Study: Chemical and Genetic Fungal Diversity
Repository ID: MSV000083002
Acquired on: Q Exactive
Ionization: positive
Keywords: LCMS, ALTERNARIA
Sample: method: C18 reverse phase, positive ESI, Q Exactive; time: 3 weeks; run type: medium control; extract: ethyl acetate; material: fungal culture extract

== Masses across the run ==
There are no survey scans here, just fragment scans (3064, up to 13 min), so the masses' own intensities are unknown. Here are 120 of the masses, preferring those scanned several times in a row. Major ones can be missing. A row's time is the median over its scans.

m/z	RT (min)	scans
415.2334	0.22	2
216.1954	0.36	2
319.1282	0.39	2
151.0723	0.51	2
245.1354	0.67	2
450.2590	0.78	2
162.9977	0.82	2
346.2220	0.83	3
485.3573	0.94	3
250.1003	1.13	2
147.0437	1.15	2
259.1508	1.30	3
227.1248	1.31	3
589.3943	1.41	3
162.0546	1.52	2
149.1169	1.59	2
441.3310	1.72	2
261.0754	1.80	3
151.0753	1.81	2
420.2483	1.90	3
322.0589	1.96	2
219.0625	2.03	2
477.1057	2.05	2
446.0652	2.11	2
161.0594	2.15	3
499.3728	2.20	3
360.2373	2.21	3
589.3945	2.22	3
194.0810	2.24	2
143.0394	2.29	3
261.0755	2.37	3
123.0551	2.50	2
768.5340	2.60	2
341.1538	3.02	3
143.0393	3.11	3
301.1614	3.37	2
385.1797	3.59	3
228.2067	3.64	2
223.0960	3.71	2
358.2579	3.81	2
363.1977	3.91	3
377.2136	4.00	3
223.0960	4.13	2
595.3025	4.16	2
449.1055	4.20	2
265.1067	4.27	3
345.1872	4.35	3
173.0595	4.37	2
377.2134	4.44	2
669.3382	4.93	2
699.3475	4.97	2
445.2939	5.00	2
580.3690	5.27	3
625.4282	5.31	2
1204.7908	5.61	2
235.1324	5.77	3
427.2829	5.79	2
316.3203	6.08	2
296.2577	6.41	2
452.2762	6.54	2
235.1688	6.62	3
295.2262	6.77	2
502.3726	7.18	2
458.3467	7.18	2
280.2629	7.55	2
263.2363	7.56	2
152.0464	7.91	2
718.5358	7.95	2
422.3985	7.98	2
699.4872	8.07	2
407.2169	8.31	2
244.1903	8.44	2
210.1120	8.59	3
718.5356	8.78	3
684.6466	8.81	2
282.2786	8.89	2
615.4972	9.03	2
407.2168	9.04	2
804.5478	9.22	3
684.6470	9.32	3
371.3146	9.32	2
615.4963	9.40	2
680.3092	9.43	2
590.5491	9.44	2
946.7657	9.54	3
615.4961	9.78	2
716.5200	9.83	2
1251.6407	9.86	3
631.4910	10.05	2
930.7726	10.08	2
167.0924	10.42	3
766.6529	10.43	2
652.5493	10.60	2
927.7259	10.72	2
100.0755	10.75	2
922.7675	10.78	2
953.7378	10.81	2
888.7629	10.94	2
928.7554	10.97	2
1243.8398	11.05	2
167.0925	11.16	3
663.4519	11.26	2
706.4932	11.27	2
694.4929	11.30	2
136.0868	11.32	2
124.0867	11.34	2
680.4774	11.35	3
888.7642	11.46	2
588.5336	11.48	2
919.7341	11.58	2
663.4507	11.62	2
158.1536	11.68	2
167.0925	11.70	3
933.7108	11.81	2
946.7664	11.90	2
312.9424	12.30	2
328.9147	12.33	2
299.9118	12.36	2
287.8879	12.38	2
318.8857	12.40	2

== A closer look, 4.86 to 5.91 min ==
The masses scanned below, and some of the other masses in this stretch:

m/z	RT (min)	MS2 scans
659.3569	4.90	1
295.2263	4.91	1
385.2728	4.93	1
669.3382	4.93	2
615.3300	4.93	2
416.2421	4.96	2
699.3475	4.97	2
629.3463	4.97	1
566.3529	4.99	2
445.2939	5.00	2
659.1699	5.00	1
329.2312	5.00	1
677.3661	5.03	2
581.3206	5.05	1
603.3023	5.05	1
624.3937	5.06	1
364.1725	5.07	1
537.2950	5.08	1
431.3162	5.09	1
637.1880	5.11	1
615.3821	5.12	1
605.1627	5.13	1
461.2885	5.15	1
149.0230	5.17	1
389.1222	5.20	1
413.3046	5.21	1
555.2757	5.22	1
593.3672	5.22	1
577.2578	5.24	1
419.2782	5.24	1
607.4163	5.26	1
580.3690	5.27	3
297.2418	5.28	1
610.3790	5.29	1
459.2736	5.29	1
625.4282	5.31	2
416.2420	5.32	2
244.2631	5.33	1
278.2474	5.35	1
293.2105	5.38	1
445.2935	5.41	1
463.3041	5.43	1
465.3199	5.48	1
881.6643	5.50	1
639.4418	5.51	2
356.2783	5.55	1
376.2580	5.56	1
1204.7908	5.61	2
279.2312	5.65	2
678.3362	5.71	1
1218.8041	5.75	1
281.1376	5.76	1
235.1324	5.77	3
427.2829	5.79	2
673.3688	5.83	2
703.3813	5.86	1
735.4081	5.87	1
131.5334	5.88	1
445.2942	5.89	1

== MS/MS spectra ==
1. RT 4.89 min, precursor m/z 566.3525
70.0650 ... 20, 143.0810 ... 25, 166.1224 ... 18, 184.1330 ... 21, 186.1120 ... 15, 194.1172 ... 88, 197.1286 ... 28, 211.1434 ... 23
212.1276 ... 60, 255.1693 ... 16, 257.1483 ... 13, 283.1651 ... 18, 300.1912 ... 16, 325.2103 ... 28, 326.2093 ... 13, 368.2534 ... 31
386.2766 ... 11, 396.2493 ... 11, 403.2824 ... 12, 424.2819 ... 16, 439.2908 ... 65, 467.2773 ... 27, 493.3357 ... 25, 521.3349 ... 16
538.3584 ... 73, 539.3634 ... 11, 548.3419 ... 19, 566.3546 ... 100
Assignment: C28H48N5O7+; most likely C28H47N5O7 as [M+H]+. No structure assigned. Likely class: Peptidomimetics.
Peaks: 70.0650 C4H8N+; 143.0810 C6H11N2O2+; 166.1224 C10H16NO+; 184.1330 C10H18NO2+; 186.1120 C9H16NO3+; 194.1172 C11H16NO2+; 197.1286 C10H17N2O2+; 211.1434 C11H19N2O2+; 212.1276 C11H18NO3+; 255.1693 C13H23N2O3+; 257.1483 C12H21N2O4+; 283.1651 C14H23N2O4+; 300.1912 C14H26N3O4+; 325.2103 C15H27N5O3+•; 368.2534 C19H34N3O4+; 396.2493 C20H34N3O5+; 439.2908 C22H39N4O5+; 467.2773 C27H37N3O4+•; 493.3357 C26H45N4O5+; 538.3584 C27H48N5O6+; 548.3419 C28H46N5O6+; 566.3546 C28H48N5O7+ (precursor)
Candidates for C28H47N5O7 [M+H]+, with the chance of each: CCC(C)C1NC(=O)C2CCCN2C(=O)C(CC(C)C)OC(=O)CCNC(=O)C(C)NC(=O)C(C(C)C)NC1=O: 0.43; CCC(C)C1NC(=O)C2CCCN2C(=O)C(C(C)CC)OC(=O)CCNC(=O)C(C)NC(=O)C(C(C)C)NC1=O: 0.05; other: 0.52

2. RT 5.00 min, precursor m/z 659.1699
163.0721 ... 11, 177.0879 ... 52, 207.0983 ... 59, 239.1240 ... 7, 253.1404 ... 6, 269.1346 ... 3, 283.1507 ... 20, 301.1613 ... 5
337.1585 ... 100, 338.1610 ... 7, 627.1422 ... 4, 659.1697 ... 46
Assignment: Candidate ion formulas, none certain: C26H37NaO16P+ 0.63. If right, neutral C26H37O16P, [M+Na]+. Assuming C26H37NaO16P+: assigned ions: 627.1422 C25H33NaO15P+, 337.1585 C25H21O+, 301.1613 C13H26NaO6+, 283.1507 C13H24NaO5+, 253.1404 C12H22NaO4+, 239.1240 C11H20NaO4+, 207.0983 C10H16NaO3+, 177.0879 C9H14NaO2+, 163.0721 C8H12NaO2+.

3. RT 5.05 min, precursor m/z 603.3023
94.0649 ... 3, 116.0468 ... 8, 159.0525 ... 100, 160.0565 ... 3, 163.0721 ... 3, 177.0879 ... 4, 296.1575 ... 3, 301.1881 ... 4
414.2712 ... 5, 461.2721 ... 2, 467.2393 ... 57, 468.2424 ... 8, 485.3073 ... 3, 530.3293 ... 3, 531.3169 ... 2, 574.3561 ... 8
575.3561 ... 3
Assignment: Best ion formula, uncertain: C33H44N2NaO7+. Another ion of the same compound would help confirm this.
Peaks: 116.0468 C6H7NNa+; 159.0525 C7H8N2NaO+; 467.2393 C26H36NaO6+

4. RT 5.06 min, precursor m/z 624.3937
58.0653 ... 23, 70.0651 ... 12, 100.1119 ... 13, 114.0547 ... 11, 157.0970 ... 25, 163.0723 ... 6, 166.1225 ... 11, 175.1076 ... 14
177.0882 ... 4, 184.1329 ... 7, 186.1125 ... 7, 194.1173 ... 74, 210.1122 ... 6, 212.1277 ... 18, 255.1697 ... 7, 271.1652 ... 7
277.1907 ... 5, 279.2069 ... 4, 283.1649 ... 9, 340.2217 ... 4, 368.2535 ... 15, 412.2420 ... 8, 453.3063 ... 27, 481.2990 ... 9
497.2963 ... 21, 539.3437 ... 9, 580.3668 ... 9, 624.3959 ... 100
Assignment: C31H54N5O8+; most likely C31H53N5O8 as [M+H]+. No structure assigned.
Peaks: 58.0653 C3H8N+; 70.0651 C4H8N+; 100.1119 C6H14N+; 114.0547 C5H8NO2+; 157.0970 C7H13N2O2+; 166.1225 C10H16NO+; 175.1076 C7H15N2O3+; 184.1329 C10H18NO2+; 186.1125 C9H16NO3+; 194.1173 C11H16NO2+; 210.1122 C11H16NO3+; 212.1277 C11H18NO3+; 255.1697 C13H23N2O3+; 271.1652 C13H23N2O4+; 277.1907 C16H25N2O2+; 279.2069 C16H27N2O2+; 283.1649 C14H23N2O4+; 340.2217 C17H30N3O4+; 368.2535 C19H34N3O4+; 412.2420 C20H34N3O6+; 453.3063 C23H41N4O5+; 497.2963 C24H41N4O7+; 539.3437 C27H47N4O7+; 624.3959 C31H54N5O8+ (precursor)

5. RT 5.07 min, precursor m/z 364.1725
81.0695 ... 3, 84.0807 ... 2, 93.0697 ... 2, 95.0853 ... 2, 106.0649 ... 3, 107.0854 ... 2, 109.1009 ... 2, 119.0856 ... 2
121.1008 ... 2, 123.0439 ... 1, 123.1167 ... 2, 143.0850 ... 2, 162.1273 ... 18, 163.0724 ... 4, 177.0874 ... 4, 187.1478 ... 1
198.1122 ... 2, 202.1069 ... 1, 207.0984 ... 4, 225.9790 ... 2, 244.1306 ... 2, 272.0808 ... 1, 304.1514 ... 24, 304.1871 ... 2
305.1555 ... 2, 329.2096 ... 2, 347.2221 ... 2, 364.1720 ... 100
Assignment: C17H27NNaO6+; most likely C17H27NO6 as [M+Na]+. No structure assigned.
Peaks: 81.0695 C6H9+; 84.0807 C5H10N+; 93.0697 C7H9+; 95.0853 C7H11+; 106.0649 C7H8N+; 107.0854 C8H11+; 109.1009 C8H13+; 119.0856 C9H11+; 121.1008 C9H13+; 123.0439 C7H7O2+; 123.1167 C9H15+; 143.0850 C11H11+; 162.1273 C11H16N+; 163.0724 C8H12NaO2+; 177.0874 C9H14NaO2+; 198.1122 C10H16NO3+; 207.0984 C10H16NaO3+; 244.1306 C13H19NNaO2+; 304.1514 C15H23NNaO4+; 364.1720 C17H27NNaO6+ (precursor)

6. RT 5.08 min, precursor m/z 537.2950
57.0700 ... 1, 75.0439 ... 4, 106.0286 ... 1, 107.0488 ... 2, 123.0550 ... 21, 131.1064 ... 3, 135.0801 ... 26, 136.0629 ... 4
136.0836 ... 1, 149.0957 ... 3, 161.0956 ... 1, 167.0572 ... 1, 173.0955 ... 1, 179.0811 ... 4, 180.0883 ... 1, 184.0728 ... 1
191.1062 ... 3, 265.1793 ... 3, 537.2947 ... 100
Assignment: Best ion formula, uncertain: C31H41N2O6+.
Peaks: 75.0439 C3H7O2+; 107.0488 C7H7O+; 123.0550 C6H7N2O+; 131.1064 C7H15O2+; 135.0801 C9H11O+; 136.0629 C7H8N2O+•; 149.0957 C10H13O+; 173.0955 C12H13O+; 179.0811 C9H11N2O2+; 191.1062 C12H15O2+; 265.1793 C16H25O3+; 537.2947 C31H41N2O6+ (precursor)

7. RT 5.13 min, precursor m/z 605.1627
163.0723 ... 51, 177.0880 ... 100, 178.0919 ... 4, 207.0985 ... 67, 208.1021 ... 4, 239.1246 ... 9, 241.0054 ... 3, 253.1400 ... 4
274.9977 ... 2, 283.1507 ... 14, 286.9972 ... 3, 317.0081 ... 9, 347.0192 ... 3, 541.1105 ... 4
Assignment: Best ion formula, uncertain: C32H29O12+. This scan alone may not settle the call. Much of the strong signal is not assigned to this ion.

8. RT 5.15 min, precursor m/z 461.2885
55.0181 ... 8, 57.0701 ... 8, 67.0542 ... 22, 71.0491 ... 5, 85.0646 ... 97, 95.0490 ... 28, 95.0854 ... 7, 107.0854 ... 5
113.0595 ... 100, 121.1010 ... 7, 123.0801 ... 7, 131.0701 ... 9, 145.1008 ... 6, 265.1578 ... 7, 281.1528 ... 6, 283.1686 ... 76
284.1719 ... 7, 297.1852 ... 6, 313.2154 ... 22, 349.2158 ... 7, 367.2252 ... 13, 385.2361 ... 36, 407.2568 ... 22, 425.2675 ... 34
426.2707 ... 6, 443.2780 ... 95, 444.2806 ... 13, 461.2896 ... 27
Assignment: Composition C27H41O6+; not identified further.
Peaks: 55.0181 C3H3O+; 57.0701 C4H9+; 67.0542 C5H7+; 71.0491 C4H7O+; 85.0646 C5H9O+; 95.0490 C6H7O+; 95.0854 C7H11+; 107.0854 C8H11+; 113.0595 C6H9O2+; 121.1010 C9H13+; 123.0801 C8H11O+; 131.0701 C6H11O3+; 145.1008 C11H13+; 283.1686 C19H23O2+; 297.1852 C20H25O2+; 313.2154 C21H29O2+; 349.2158 C24H29O2+; 367.2252 C24H31O3+; 385.2361 C24H33O4+; 407.2568 C27H35O3+; 425.2675 C27H37O4+; 443.2780 C27H39O5+; 461.2896 C27H41O6+ (precursor)

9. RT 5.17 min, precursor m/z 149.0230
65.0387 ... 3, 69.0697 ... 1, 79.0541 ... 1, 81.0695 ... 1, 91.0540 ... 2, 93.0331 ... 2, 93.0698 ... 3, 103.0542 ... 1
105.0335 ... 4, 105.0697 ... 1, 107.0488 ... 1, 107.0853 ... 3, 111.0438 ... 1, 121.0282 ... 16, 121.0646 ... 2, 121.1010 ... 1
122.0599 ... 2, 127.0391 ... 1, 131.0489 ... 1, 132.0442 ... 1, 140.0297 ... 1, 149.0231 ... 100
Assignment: Composition C8H5O3+; not identified further. Possibly formed in the source.
Peaks: 65.0387 C5H5+; 93.0331 C6H5O+; 105.0335 C7H5O+; 121.0282 C7H5O2+; 149.0231 C8H5O3+ (precursor)

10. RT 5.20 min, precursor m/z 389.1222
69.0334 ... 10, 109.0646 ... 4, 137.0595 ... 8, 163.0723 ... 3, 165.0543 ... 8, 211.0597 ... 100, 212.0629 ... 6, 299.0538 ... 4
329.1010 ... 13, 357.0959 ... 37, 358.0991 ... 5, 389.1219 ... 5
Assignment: Putatively 3-O-methylfunicone (C20H20O8, [M+H]+): CC=Cc1occ(C(=O)c2c(OC)cc(OC)cc2C(=O)OC)c(=O)c1OC Stereochemistry is not determined.
Peaks: 69.0334 C4H5O+; 109.0646 C7H9O+; 137.0595 C8H9O2+; 165.0543 C9H9O3+ (*c1coc(C=CC)c(OC)c1=O); 211.0597 C10H11O5+; 299.0538 C16H11O6+; 329.1010 C18H17O6+ (*c1cc(OC)cc(OC)c1C(=O)c1coc(C=CC)c(OC)c1=O); 357.0959 C19H17O7+; 389.1219 C20H21O8+ (precursor)

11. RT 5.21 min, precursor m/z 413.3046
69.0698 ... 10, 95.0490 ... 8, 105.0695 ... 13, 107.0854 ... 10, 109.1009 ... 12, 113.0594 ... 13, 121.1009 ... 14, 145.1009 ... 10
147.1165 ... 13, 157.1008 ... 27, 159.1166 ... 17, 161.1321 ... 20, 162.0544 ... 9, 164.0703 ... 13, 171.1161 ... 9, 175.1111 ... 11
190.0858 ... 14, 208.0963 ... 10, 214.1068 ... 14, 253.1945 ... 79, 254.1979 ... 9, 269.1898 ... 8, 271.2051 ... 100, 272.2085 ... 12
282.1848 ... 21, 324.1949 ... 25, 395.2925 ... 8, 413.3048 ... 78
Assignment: Composition C27H41O3+; not identified further. Likely class: Steroids and steroid derivatives.
Peaks: 69.0698 C5H9+; 95.0490 C6H7O+; 105.0695 C8H9+; 107.0854 C8H11+; 109.1009 C8H13+; 113.0594 C6H9O2+; 121.1009 C9H13+; 145.1009 C11H13+; 147.1165 C11H15+; 157.1008 C12H13+; 159.1166 C12H15+; 161.1321 C12H17+; 171.1161 C13H15+; 175.1111 C12H15O+; 253.1945 C19H25+; 269.1898 C19H25O+; 271.2051 C19H27O+; 395.2925 C27H39O2+; 413.3048 C27H41O3+ (precursor)

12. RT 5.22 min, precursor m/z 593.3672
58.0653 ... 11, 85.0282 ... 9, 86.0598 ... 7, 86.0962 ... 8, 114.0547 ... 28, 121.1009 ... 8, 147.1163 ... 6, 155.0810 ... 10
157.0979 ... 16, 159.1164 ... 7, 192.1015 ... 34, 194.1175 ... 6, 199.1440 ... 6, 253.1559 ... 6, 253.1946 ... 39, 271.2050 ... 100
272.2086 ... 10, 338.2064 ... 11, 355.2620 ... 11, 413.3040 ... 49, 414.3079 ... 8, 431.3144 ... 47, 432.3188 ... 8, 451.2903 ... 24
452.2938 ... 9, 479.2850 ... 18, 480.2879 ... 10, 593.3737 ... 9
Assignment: C33H53O9+; most likely C33H52O9 as [M+H]+. No structure assigned. Likely class: Steroids and steroid derivatives.
Peaks: 85.0282 C4H5O2+; 121.1009 C9H13+; 147.1163 C11H15+; 159.1164 C12H15+; 253.1946 C19H25+; 271.2050 C19H27O+; 355.2620 C24H35O2+; 413.3040 C27H41O3+; 431.3144 C27H43O4+; 451.2903 C22H43O9+; 593.3737 C33H53O9+ (precursor)

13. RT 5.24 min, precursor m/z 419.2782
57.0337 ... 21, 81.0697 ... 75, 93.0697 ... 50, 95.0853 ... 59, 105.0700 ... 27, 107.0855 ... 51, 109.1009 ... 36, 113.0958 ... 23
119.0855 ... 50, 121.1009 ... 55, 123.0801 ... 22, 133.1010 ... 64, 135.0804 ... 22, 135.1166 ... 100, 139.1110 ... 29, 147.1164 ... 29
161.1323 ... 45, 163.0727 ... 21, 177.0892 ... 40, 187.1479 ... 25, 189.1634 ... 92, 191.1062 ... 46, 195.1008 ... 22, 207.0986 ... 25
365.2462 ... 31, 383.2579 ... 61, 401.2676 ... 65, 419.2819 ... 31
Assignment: C25H39O5+; most likely C25H38O5 as [M+H]+. No structure assigned.
Peaks: 57.0337 C3H5O+; 81.0697 C6H9+; 93.0697 C7H9+; 95.0853 C7H11+; 105.0700 C8H9+; 107.0855 C8H11+; 109.1009 C8H13+; 113.0958 C7H13O+; 119.0855 C9H11+; 121.1009 C9H13+; 123.0801 C8H11O+; 133.1010 C10H13+; 135.0804 C9H11O+; 135.1166 C10H15+; 139.1110 C9H15O+; 147.1164 C11H15+; 161.1323 C12H17+; 187.1479 C14H19+; 189.1634 C14H21+; 191.1062 C12H15O2+; 195.1008 C11H15O3+; 365.2462 C25H33O2+; 383.2579 C25H35O3+; 401.2676 C25H37O4+; 419.2819 C25H39O5+ (precursor)

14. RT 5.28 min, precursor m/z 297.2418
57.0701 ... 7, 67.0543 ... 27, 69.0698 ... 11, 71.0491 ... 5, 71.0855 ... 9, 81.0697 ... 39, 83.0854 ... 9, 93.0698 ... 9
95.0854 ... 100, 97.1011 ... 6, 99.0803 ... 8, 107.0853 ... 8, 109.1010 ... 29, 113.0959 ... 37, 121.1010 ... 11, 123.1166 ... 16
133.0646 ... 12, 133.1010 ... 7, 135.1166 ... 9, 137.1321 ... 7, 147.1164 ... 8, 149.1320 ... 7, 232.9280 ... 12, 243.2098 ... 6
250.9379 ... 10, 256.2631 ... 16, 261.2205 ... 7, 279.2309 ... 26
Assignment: Composition C18H33O3+; not identified further.
Peaks: 57.0701 C4H9+; 67.0543 C5H7+; 69.0698 C5H9+; 71.0491 C4H7O+; 71.0855 C5H11+; 81.0697 C6H9+; 83.0854 C6H11+; 93.0698 C7H9+; 95.0854 C7H11+; 97.1011 C7H13+; 99.0803 C6H11O+; 107.0853 C8H11+; 109.1010 C8H13+; 113.0959 C7H13O+; 121.1010 C9H13+; 123.1166 C9H15+; 133.0646 C9H9O+; 133.1010 C10H13+; 135.1166 C10H15+; 137.1321 C10H17+; 147.1164 C11H15+; 149.1320 C11H17+; 243.2098 C18H27+; 261.2205 C18H29O+; 279.2309 C18H31O2+

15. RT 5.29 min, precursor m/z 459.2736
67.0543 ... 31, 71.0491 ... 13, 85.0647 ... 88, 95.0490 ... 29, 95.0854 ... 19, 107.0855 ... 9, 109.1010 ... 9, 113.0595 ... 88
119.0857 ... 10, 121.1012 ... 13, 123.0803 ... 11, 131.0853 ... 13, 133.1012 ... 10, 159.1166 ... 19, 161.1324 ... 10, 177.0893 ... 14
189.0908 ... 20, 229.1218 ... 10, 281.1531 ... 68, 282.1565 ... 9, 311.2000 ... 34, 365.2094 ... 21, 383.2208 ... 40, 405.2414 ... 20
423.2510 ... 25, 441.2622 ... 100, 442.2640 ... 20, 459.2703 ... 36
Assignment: Composition C27H39O6+; not identified further.
Peaks: 67.0543 C5H7+; 71.0491 C4H7O+; 85.0647 C5H9O+; 95.0490 C6H7O+; 95.0854 C7H11+; 107.0855 C8H11+; 109.1010 C8H13+; 113.0595 C6H9O2+; 119.0857 C9H11+; 121.1012 C9H13+; 123.0803 C8H11O+; 131.0853 C10H11+; 133.1012 C10H13+; 159.1166 C12H15+; 161.1324 C12H17+; 189.0908 C12H13O2+; 229.1218 C15H17O2+; 281.1531 C19H21O2+; 311.2000 C21H27O2+; 365.2094 C24H29O3+; 383.2208 C24H31O4+; 405.2414 C27H33O3+; 423.2510 C27H35O4+; 441.2622 C27H37O5+; 459.2703 C27H39O6+ (precursor)

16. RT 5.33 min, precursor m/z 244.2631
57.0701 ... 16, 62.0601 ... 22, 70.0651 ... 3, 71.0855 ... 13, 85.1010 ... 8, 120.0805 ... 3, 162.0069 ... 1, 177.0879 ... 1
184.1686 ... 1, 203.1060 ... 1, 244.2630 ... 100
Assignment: Composition C15H34NO+; not identified further.
Peaks: 57.0701 C4H9+; 62.0601 C2H8NO+; 70.0651 C4H8N+; 71.0855 C5H11+; 85.1010 C6H13+; 244.2630 C15H34NO+ (precursor)

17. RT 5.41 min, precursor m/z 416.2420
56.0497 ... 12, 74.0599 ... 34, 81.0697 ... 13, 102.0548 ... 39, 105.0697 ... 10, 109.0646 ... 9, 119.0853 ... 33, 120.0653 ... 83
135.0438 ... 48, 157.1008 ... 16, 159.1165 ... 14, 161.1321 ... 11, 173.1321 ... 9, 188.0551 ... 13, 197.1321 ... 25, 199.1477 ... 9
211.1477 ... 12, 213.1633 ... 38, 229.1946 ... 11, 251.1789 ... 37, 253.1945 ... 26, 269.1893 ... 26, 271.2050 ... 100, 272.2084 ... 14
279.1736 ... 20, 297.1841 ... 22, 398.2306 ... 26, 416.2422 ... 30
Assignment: Composition C24H34NO5+; not identified further.
Peaks: 56.0497 C3H6N+; 74.0599 C3H8NO+; 81.0697 C6H9+; 102.0548 C4H8NO2+; 105.0697 C8H9+; 109.0646 C7H9O+; 119.0853 C9H11+; 120.0653 C4H10NO3+; 135.0438 C8H7O2+; 157.1008 C12H13+; 159.1165 C12H15+; 161.1321 C12H17+; 173.1321 C13H17+; 188.0551 C7H10NO5+; 197.1321 C15H17+; 199.1477 C15H19+; 211.1477 C16H19+; 213.1633 C16H21+; 229.1946 C17H25+; 251.1789 C19H23+; 253.1945 C19H25+; 269.1893 C19H25O+; 271.2050 C19H27O+; 279.1736 C20H23O+; 297.1841 C20H25O2+; 398.2306 C24H32NO4+; 416.2422 C24H34NO5+ (precursor)

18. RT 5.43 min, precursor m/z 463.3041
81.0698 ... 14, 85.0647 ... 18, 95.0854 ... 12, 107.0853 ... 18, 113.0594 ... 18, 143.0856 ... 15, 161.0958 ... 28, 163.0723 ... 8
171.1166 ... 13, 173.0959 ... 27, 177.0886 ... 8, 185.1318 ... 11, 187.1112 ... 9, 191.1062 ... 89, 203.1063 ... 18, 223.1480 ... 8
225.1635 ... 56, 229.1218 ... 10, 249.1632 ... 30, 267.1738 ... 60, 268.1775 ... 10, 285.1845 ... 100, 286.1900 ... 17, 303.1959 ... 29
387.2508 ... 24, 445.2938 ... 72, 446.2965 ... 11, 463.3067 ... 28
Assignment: C27H43O6+; most likely C27H42O6 as [M+H]+. No structure assigned. Likely class: Steroids and steroid derivatives.
Peaks: 81.0698 C6H9+; 85.0647 C5H9O+; 95.0854 C7H11+; 107.0853 C8H11+; 113.0594 C6H9O2+; 143.0856 C11H11+; 161.0958 C11H13O+; 171.1166 C13H15+; 173.0959 C12H13O+; 185.1318 C14H17+; 187.1112 C13H15O+; 191.1062 C12H15O2+; 203.1063 C13H15O2+; 223.1480 C17H19+; 225.1635 C17H21+; 229.1218 C15H17O2+; 249.1632 C19H21+; 285.1845 C19H25O2+; 303.1959 C19H27O3+; 445.2938 C27H41O5+; 463.3067 C27H43O6+ (precursor)

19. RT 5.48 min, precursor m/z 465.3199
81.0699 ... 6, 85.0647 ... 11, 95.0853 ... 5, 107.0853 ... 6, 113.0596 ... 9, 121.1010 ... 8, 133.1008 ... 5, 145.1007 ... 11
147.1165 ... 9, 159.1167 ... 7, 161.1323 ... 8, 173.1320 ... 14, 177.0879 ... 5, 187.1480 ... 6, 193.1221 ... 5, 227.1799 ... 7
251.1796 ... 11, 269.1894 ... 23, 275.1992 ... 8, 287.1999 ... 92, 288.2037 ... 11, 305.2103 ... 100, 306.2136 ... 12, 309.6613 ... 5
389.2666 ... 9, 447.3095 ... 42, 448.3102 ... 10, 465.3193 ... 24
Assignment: Composition C27H45O6+; not identified further. Likely class: Steroids and steroid derivatives.
Peaks: 81.0699 C6H9+; 85.0647 C5H9O+; 95.0853 C7H11+; 107.0853 C8H11+; 113.0596 C6H9O2+; 121.1010 C9H13+; 133.1008 C10H13+; 145.1007 C11H13+; 147.1165 C11H15+; 159.1167 C12H15+; 161.1323 C12H17+; 173.1320 C13H17+; 187.1480 C14H19+; 193.1221 C12H17O2+; 227.1799 C17H23+; 251.1796 C19H23+; 275.1992 C18H27O2+; 287.1999 C19H27O2+; 305.2103 C19H29O3+; 389.2666 C24H37O4+; 447.3095 C27H43O5+; 465.3193 C27H45O6+ (precursor)

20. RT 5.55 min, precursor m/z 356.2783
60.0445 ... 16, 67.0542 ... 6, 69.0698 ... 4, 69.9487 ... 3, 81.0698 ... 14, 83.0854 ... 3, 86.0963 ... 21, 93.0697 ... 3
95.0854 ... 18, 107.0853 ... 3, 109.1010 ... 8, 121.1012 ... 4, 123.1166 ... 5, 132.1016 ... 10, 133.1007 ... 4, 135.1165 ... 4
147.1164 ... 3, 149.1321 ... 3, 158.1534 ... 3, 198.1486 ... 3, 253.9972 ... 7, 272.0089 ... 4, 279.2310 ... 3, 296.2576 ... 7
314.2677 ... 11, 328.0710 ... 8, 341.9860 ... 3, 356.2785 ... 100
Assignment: Best ion formula, uncertain: C20H38NO4+.
Peaks: 60.0445 C2H6NO+; 67.0542 C5H7+; 69.0698 C5H9+; 81.0698 C6H9+; 83.0854 C6H11+; 86.0963 C5H12N+; 93.0697 C7H9+; 95.0854 C7H11+; 107.0853 C8H11+; 109.1010 C8H13+; 121.1012 C9H13+; 123.1166 C9H15+; 132.1016 C6H14NO2+; 133.1007 C10H13+; 135.1165 C10H15+; 147.1164 C11H15+; 149.1321 C11H17+; 158.1534 C9H20NO+; 198.1486 C11H20NO2+; 279.2310 C18H31O2+; 296.2576 C18H34NO2+; 314.2677 C18H36NO3+; 356.2785 C20H38NO4+ (precursor)

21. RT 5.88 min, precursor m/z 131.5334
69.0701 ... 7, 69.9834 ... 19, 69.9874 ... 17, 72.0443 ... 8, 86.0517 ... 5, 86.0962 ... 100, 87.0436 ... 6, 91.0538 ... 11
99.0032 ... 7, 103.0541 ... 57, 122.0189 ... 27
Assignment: Unknown.

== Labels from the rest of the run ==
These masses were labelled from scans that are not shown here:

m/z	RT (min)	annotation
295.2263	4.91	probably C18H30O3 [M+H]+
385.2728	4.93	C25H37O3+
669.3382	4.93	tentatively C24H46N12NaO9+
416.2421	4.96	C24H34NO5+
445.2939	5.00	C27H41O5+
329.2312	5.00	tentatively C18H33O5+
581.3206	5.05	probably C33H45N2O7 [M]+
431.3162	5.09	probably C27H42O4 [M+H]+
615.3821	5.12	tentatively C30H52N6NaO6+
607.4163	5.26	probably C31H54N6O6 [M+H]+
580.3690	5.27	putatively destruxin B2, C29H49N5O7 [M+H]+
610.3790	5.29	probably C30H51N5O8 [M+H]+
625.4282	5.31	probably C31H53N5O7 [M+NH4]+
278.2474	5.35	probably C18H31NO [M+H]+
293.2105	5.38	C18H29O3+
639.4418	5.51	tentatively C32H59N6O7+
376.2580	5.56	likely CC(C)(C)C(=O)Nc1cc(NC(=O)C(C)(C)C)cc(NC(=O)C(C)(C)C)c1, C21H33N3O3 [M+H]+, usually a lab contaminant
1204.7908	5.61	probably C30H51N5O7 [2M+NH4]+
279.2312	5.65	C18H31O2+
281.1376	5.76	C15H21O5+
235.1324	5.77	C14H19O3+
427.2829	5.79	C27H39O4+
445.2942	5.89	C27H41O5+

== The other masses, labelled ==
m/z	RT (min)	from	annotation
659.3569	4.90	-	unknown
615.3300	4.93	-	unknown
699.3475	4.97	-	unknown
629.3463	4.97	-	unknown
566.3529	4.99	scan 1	probably C28H47N5O7 [M+H]+
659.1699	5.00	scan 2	unknown
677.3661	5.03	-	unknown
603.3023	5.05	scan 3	tentatively C33H44N2NaO7+
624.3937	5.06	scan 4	probably C31H53N5O8 [M+H]+
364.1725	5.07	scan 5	probably C17H27NO6 [M+Na]+
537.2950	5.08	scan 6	tentatively C31H41N2O6+
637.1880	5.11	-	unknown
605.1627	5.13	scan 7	tentatively C32H29O12+ (the spectrum may be mixed)
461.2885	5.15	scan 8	C27H41O6+
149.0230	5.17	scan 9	C8H5O3+
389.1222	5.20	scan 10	putatively 3-O-methylfunicone, C20H20O8 [M+H]+
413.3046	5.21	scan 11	C27H41O3+
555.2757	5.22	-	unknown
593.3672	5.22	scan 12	probably C33H52O9 [M+H]+
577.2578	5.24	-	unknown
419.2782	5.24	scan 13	probably C25H38O5 [M+H]+
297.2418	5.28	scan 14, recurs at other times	C18H33O3+ (perhaps background, or a peak's tail)
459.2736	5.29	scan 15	C27H39O6+
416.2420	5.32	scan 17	C24H34NO5+
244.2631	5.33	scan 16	C15H34NO+
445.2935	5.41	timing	probably [M+H-H2O]+ of the molecule that gives 463.3041 (C27H42O6)
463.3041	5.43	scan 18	probably C27H42O6 [M+H]+
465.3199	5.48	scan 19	C27H45O6+
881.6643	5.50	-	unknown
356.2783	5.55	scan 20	tentatively C20H38NO4+
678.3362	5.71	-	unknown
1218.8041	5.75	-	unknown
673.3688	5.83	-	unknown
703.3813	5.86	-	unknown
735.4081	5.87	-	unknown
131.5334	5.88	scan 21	unknown

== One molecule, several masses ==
- At 5.43 min, 2 masses probably come from one molecule, C27H42O6: 463.3041 [M+H]+ and 445.2935 [M+H-H2O]+.